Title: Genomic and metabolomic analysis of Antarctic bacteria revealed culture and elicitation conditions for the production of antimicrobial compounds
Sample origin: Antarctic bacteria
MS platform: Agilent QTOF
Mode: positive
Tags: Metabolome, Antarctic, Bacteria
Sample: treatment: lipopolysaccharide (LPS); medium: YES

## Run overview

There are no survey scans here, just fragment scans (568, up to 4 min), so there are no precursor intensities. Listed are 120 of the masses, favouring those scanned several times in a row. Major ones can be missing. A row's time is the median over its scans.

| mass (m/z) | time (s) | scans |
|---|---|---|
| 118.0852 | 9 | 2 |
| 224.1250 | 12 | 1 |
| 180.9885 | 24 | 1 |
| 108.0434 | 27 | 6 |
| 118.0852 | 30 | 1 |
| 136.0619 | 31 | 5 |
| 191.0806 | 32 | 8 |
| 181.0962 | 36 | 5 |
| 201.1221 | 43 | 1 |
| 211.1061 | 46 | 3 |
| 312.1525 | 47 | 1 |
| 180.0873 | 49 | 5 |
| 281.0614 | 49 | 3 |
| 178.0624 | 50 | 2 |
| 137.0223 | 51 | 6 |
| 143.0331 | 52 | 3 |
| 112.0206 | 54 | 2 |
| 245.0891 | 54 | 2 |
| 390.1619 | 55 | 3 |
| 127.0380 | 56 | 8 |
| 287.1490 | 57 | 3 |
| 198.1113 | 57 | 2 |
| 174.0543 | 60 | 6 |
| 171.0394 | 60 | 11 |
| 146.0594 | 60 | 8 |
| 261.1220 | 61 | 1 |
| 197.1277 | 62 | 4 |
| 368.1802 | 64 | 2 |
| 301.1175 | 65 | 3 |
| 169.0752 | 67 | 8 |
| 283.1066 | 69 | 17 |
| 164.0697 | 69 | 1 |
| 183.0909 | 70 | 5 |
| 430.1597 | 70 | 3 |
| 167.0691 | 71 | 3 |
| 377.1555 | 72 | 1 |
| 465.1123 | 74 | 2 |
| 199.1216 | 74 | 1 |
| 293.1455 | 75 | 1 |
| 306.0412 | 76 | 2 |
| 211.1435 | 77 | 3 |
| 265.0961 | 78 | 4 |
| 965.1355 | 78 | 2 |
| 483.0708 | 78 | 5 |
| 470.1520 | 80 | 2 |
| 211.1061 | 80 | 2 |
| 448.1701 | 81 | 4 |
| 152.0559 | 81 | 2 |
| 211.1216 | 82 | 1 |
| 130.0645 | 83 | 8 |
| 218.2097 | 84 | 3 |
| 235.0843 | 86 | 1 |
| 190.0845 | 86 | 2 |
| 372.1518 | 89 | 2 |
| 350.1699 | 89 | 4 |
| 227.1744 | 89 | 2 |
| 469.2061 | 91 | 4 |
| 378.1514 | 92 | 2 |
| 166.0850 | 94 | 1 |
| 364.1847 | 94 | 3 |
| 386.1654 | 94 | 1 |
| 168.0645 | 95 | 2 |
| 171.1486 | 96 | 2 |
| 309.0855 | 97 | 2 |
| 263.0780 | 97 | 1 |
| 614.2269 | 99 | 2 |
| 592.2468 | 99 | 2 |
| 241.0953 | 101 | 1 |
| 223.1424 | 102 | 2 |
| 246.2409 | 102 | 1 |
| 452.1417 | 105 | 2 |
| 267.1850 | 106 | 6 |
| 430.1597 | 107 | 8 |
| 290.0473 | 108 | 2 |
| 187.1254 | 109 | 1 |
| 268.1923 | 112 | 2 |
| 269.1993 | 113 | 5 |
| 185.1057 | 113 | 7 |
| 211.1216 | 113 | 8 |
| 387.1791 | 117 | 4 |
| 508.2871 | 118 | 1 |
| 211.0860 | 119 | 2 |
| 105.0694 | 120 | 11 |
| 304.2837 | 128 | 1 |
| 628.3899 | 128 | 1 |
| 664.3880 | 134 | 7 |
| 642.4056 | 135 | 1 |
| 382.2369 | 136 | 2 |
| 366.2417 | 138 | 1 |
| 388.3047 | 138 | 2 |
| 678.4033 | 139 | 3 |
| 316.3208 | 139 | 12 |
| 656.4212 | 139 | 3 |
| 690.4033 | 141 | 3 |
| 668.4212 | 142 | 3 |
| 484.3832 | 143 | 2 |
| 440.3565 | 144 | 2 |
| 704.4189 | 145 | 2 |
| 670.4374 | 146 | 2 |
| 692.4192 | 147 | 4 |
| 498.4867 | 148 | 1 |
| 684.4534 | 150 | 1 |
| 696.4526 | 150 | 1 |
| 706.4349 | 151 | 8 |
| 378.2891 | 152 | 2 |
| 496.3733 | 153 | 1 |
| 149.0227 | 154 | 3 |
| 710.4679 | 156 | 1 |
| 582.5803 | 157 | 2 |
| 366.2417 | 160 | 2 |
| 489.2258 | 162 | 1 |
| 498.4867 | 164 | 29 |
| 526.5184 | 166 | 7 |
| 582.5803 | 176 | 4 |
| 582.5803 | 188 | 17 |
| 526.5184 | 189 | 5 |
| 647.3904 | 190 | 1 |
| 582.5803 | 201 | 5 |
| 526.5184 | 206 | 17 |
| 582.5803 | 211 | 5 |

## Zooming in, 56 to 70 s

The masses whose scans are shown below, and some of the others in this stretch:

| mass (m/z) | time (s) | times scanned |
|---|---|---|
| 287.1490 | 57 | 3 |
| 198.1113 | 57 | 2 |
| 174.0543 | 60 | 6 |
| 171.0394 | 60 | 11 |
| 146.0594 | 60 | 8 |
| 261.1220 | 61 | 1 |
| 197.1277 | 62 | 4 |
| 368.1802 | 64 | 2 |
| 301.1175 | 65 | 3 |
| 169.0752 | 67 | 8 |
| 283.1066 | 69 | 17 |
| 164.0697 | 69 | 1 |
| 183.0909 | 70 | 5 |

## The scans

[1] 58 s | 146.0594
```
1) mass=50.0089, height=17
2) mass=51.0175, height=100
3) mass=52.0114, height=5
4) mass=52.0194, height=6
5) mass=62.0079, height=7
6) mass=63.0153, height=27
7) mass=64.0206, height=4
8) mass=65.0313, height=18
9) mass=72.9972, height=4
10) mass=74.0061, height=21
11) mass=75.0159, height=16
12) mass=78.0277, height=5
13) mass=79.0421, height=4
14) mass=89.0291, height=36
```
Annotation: Composition C9H8NO+; not identified further. Some main peaks are unassigned, so the spectrum may be mixed.

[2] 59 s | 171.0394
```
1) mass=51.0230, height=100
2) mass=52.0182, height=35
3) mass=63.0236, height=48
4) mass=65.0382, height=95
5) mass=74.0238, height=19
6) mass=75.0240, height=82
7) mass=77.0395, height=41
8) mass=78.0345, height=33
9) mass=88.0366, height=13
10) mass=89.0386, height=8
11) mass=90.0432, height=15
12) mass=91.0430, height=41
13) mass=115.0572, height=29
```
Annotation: Formula only (level 4): C6H6N2O4, [M+H]+.
Assigned peaks:
  51.0230 = C4H3+
  52.0182 = C3H2N+
  63.0236 = C5H3+
  65.0382 = C5H5+
  74.0238 = C2H4NO2+
  78.0345 = C5H4N+

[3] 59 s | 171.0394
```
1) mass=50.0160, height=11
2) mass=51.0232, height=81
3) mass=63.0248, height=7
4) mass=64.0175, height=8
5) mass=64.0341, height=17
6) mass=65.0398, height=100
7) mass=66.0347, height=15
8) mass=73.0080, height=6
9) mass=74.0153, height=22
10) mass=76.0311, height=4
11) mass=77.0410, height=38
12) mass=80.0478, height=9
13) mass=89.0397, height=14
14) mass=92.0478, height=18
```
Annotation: Fragments with one fitting formula: 66.0347 C4H4N+.

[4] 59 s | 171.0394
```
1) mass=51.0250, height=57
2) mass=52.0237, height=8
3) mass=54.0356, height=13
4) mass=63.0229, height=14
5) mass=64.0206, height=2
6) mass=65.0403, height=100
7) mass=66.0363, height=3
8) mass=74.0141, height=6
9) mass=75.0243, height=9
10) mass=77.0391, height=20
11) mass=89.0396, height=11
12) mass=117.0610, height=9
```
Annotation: Ion formula probably C9H8NaO2+. This ion alone may not settle the call. Some main peaks are unassigned, so the spectrum may be mixed.

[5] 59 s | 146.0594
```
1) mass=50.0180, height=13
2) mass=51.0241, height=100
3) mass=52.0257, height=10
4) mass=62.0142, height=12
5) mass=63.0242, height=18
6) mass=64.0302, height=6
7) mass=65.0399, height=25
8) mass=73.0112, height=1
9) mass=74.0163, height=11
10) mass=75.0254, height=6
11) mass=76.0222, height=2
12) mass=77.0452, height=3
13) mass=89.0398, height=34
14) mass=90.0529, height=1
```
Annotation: Composition C9H8NO+; not identified further. (p = 1.00).
Assigned peaks:
  51.0241 = C4H3+
  63.0242 = C5H3+
  65.0399 = C5H5+
  89.0398 = C7H5+

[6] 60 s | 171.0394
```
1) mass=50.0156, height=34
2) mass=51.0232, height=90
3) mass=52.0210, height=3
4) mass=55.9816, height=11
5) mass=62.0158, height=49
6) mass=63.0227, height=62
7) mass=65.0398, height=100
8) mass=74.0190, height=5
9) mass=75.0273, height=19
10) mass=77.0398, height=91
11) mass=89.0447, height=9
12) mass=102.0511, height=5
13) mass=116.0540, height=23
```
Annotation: No confident match or formula.

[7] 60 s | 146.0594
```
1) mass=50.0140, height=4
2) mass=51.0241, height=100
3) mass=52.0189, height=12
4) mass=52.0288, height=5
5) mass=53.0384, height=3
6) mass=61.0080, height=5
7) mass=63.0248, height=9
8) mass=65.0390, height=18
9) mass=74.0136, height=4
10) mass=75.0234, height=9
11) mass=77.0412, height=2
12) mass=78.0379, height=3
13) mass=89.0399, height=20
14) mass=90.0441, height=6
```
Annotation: Composition C9H8NO+; not identified further. (p = 1.00).
Assigned peaks:
  51.0241 = C4H3+
  52.0189 = C3H2N+
  65.0390 = C5H5+
  89.0399 = C7H5+

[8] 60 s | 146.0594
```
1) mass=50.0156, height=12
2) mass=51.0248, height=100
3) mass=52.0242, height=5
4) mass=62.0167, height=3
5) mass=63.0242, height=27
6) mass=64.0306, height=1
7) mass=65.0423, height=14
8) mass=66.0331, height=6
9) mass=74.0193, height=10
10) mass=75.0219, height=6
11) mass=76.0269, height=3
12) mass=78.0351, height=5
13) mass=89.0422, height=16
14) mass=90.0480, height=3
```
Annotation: Composition C9H8NO+; not identified further. A better scan would help confirm this. Some main peaks are unassigned, so the spectrum may be mixed.

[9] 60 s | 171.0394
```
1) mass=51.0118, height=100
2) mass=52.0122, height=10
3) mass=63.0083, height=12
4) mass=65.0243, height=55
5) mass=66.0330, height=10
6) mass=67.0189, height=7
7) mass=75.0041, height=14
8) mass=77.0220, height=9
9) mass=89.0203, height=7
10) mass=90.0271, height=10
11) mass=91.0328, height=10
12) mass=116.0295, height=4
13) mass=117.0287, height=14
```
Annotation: Ion formula probably C9H8NaO2+. This ion alone may not settle the call. Some main peaks are unassigned, so the spectrum may be mixed.

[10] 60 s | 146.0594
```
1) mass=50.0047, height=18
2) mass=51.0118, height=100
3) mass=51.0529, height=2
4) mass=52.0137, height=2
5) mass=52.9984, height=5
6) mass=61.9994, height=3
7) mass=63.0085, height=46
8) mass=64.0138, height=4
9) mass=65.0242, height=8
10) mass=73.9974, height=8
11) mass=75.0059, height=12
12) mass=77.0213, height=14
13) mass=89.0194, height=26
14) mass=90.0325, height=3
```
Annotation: Ion formula probably C9H8NO+. (p = 0.87)

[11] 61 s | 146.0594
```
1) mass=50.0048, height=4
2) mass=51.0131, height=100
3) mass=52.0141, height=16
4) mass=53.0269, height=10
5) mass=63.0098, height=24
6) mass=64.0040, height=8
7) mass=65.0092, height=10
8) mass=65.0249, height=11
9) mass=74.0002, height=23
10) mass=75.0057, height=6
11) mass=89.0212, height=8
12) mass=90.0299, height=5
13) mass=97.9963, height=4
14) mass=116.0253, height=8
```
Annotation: Ion formula probably C9H8NO+. Some main peaks are unassigned, so the spectrum may be mixed.

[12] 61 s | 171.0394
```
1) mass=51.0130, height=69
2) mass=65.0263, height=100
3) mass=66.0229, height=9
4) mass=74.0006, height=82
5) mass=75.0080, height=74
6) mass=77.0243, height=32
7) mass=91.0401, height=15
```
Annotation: Ion formula probably C9H8NaO2+. This ion alone may not settle the call. Some main peaks are unassigned, so the spectrum may be mixed.

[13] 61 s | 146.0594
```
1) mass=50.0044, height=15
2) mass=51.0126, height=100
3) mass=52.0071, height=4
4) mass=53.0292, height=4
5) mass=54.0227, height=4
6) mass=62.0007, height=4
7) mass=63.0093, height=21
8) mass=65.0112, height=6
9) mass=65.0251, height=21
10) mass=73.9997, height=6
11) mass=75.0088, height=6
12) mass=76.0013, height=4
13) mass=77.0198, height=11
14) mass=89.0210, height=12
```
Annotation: Ion formula probably C9H8NO+. Some main peaks are unassigned, so the spectrum may be mixed.

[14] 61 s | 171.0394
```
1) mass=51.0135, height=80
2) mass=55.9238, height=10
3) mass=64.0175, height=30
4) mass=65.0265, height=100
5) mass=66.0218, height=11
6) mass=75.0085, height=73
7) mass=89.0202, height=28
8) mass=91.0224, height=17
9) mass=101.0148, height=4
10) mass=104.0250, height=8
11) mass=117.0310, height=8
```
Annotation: Ion formula probably C9H8NaO2+. This ion alone may not settle the call. Some main peaks are unassigned, so the spectrum may be mixed.

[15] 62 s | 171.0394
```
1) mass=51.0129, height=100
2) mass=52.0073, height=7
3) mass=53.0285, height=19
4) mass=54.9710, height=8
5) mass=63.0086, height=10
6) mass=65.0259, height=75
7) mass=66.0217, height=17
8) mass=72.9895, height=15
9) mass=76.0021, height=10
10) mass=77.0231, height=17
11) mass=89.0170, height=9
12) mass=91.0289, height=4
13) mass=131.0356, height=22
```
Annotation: Ion formula probably C9H8NaO2+. This ion alone may not settle the call. Some main peaks are unassigned, so the spectrum may be mixed.

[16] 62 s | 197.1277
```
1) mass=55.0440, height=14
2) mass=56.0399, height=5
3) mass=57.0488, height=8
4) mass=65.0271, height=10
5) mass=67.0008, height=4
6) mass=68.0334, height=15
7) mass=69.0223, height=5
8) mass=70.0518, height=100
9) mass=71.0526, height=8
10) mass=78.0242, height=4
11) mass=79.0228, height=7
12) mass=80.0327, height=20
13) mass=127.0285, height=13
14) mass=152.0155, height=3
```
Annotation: Ion formula probably C10H17N2O2+. A better scan would help confirm this. (p = 0.71)

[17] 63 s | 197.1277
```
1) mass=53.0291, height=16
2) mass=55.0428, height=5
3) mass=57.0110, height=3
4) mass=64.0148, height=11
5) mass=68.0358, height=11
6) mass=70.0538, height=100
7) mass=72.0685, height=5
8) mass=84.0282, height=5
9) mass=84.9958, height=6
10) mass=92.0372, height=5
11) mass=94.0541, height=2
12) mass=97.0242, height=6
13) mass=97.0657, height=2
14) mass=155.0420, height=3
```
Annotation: Ion formula probably C10H17N2O2+. A better scan would help confirm this. (p = 0.85).
Structure candidates for C10H16N2O2 [M+H]+, most likely first:
  0.13 2-(pyrrolidine-1-carbonyl)pyrrolidine-1-carbaldehyde, O=CN1CCCC1C(=O)N1CCCC1
  0.87 not listed

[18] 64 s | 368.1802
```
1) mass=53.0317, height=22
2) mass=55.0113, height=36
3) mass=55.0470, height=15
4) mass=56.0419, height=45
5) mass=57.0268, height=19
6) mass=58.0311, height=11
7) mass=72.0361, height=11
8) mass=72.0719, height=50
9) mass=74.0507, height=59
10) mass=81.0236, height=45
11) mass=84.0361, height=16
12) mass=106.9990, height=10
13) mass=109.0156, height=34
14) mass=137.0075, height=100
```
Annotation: Ion formula probably C17H26N3O6+. A better scan would help confirm this. Some main peaks are unassigned, so the spectrum may be mixed.

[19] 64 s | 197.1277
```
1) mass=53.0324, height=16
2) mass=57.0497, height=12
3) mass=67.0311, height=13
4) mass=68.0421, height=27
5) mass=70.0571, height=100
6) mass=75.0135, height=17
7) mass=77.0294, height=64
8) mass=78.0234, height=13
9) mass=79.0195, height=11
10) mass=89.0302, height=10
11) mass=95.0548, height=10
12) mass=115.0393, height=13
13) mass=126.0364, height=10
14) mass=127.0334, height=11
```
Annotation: Ion formula probably C10H17N2O2+. A better scan would help confirm this. Some main peaks are unassigned, so the spectrum may be mixed.

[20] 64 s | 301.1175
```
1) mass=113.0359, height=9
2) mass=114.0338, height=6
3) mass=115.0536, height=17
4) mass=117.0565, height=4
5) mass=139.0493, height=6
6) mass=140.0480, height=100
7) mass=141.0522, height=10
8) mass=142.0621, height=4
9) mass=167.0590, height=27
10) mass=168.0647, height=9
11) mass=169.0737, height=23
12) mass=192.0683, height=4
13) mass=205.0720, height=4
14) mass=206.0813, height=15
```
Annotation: C16H17N2O4+; most likely C16H16N2O4 as [M+H]+. No structure assigned. (p = 0.97).
Assigned peaks:
  115.0536 = C9H7+
  139.0493 = C6H7N2O2+
  140.0480 = C10H6N+
  167.0590 = C11H7N2+
  206.0813 = C11H12NO3+
Structure candidates for C16H16N2O4 [M+H]+, most likely first:
  0.47 3,4,5-trihydroxy-1-(9H-pyrido[3,4-b]indol-1-yl)pentan-1-one, O=C(CC(O)C(O)CO)c1nccc2c1[nH]c1ccccc12
  0.03 O=C(c1nccc2c1[nH]c1ccccc12)C(O)CC(O)CO (in silico)
  0.50 not listed

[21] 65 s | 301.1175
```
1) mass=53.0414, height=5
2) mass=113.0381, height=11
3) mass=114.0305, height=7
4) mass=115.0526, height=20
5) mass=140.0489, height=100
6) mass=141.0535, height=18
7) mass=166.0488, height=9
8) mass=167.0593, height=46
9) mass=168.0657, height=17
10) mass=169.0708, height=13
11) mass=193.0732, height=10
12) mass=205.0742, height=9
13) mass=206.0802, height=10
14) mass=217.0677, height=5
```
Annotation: C16H17N2O4+; most likely C16H16N2O4 as [M+H]+. No structure assigned. (p = 0.97).
Assigned peaks:
  113.0381 = C9H5+
  115.0526 = C9H7+
  140.0489 = C10H6N+
  166.0488 = C8H8NO3+
  167.0593 = C11H7N2+
  168.0657 = C8H10NO3+
  205.0742 = C14H9N2+
  206.0802 = C11H12NO3+
Structure candidates for C16H16N2O4 [M+H]+, most likely first:
  0.47 3,4,5-trihydroxy-1-(9H-pyrido[3,4-b]indol-1-yl)pentan-1-one, O=C(CC(O)C(O)CO)c1nccc2c1[nH]c1ccccc12
  0.03 O=C(c1nccc2c1[nH]c1ccccc12)C(O)CC(O)CO (in silico)
  0.50 not listed

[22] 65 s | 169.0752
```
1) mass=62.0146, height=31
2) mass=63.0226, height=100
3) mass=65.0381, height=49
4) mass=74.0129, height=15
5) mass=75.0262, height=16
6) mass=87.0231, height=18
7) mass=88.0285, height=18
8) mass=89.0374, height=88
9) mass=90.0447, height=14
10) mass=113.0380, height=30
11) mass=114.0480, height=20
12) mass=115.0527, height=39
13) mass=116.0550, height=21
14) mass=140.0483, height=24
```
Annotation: Composition C11H9N2+; not identified further. (p = 1.00).
Assigned peaks:
  63.0226 = C5H3+
  65.0381 = C5H5+
  89.0374 = C7H5+
  113.0380 = C9H5+
  115.0527 = C9H7+
  140.0483 = C10H6N+

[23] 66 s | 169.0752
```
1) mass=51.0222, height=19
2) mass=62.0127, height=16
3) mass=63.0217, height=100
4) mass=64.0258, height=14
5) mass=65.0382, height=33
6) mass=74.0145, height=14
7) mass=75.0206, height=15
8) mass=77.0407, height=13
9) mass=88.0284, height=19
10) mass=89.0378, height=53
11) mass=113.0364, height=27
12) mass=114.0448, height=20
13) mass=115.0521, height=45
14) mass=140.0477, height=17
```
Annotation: Tentatively Norharman, c1ccc2c(c1)[nH]c1cnccc12 (C11H8N2, [M+H]+). (p = 0.53).
Assigned peaks:
  51.0222 = C4H3+
  63.0217 = C5H3+
  65.0382 = C5H5+
  89.0378 = C7H5+
  140.0477 = C10H6N+
Structure candidates for C11H8N2 [M+H]+, most likely first:
  0.53 Norharman, c1ccc2c(c1)[nH]c1cnccc12
  0.04 C1=Cc2c[nH]c3cccc(c23)C=N1
  0.43 not listed

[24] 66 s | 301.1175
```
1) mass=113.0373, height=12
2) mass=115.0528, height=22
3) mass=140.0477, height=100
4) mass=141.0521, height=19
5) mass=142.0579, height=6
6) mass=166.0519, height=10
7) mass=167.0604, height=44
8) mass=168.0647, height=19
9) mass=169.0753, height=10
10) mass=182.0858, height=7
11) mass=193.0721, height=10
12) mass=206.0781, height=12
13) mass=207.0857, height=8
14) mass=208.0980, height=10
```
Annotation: C16H17N2O4+; most likely C16H16N2O4 as [M+H]+. No structure assigned. (p = 0.96). Likely class: Harmala alkaloids.
Assigned peaks:
  113.0373 = C9H5+
  115.0528 = C9H7+
  140.0477 = C10H6N+
  167.0604 = C11H7N2+
  169.0753 = C11H9N2+
  208.0980 = C11H14NO3+
Structure candidates for C16H16N2O4 [M+H]+, most likely first:
  0.47 3,4,5-trihydroxy-1-(9H-pyrido[3,4-b]indol-1-yl)pentan-1-one, O=C(CC(O)C(O)CO)c1nccc2c1[nH]c1ccccc12
  0.03 O=C(c1nccc2c1[nH]c1ccccc12)C(O)CC(O)CO (in silico)
  0.50 not listed

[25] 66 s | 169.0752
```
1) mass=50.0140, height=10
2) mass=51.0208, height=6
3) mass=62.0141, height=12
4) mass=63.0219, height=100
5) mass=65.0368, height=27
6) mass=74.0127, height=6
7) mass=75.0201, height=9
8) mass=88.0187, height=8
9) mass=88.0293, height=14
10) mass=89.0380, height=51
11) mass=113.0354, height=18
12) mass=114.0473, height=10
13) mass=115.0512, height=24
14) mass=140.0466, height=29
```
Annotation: Tentatively Norharman, c1ccc2c(c1)[nH]c1cnccc12 (C11H8N2, [M+H]+). (p = 0.53).
Assigned peaks:
  63.0219 = C5H3+
  65.0368 = C5H5+
  89.0380 = C7H5+
Structure candidates for C11H8N2 [M+H]+, most likely first:
  0.53 Norharman, c1ccc2c(c1)[nH]c1cnccc12
  0.04 C1=Cc2c[nH]c3cccc(c23)C=N1
  0.43 not listed

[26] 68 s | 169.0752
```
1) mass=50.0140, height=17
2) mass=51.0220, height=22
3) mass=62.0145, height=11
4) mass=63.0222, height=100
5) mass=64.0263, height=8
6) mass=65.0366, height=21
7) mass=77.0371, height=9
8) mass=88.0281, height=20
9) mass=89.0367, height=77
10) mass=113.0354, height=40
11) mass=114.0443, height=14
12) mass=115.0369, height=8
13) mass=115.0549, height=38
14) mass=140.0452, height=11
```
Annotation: Tentatively Norharman, c1ccc2c(c1)[nH]c1cnccc12 (C11H8N2, [M+H]+). (p = 0.53).
Assigned peaks:
  51.0220 = C4H3+
  63.0222 = C5H3+
  77.0371 = C6H5+
  89.0367 = C7H5+
  115.0549 = C9H7+
Structure candidates for C11H8N2 [M+H]+, most likely first:
  0.53 Norharman, c1ccc2c(c1)[nH]c1cnccc12
  0.04 C1=Cc2c[nH]c3cccc(c23)C=N1
  0.43 not listed

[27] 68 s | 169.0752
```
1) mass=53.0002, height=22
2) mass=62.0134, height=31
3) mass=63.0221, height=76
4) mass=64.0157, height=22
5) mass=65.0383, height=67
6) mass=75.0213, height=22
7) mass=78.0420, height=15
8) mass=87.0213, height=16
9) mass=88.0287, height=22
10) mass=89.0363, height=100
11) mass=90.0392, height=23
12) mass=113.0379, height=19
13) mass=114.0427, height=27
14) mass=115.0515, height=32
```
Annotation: Composition C11H9N2+; not identified further. A better scan would help confirm this. Some main peaks are unassigned, so the spectrum may be mixed.

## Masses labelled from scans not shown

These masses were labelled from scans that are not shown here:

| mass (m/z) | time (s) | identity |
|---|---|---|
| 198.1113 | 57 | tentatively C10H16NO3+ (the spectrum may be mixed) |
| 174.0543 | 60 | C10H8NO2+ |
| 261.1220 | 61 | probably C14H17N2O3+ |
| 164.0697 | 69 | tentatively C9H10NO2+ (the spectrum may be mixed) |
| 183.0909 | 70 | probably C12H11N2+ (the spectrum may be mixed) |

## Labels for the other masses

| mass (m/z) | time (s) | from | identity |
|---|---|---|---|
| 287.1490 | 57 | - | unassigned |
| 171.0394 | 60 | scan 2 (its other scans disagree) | probably C6H6N2O4 [M+H]+ |
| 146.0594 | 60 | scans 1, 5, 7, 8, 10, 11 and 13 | probably C9H8NO+ (the spectrum may be mixed) |
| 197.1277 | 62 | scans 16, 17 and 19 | tentatively C10H17N2O2+ |
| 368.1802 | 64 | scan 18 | tentatively C17H26N3O6+ (the spectrum may be mixed) |
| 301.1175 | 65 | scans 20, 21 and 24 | probably C16H16N2O4 [M+H]+ |
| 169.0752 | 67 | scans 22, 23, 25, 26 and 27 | tentatively Norharman, C11H8N2 [M+H]+ |
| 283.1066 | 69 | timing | probably [M+H-H2O]+ of the molecule that gives 301.1175 (C16H16N2O4) |

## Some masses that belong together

- At 65 s, 2 masses probably come from one molecule, C16H16N2O4: 301.1175 [M+H]+ and 283.1066 [M+H-H2O]+.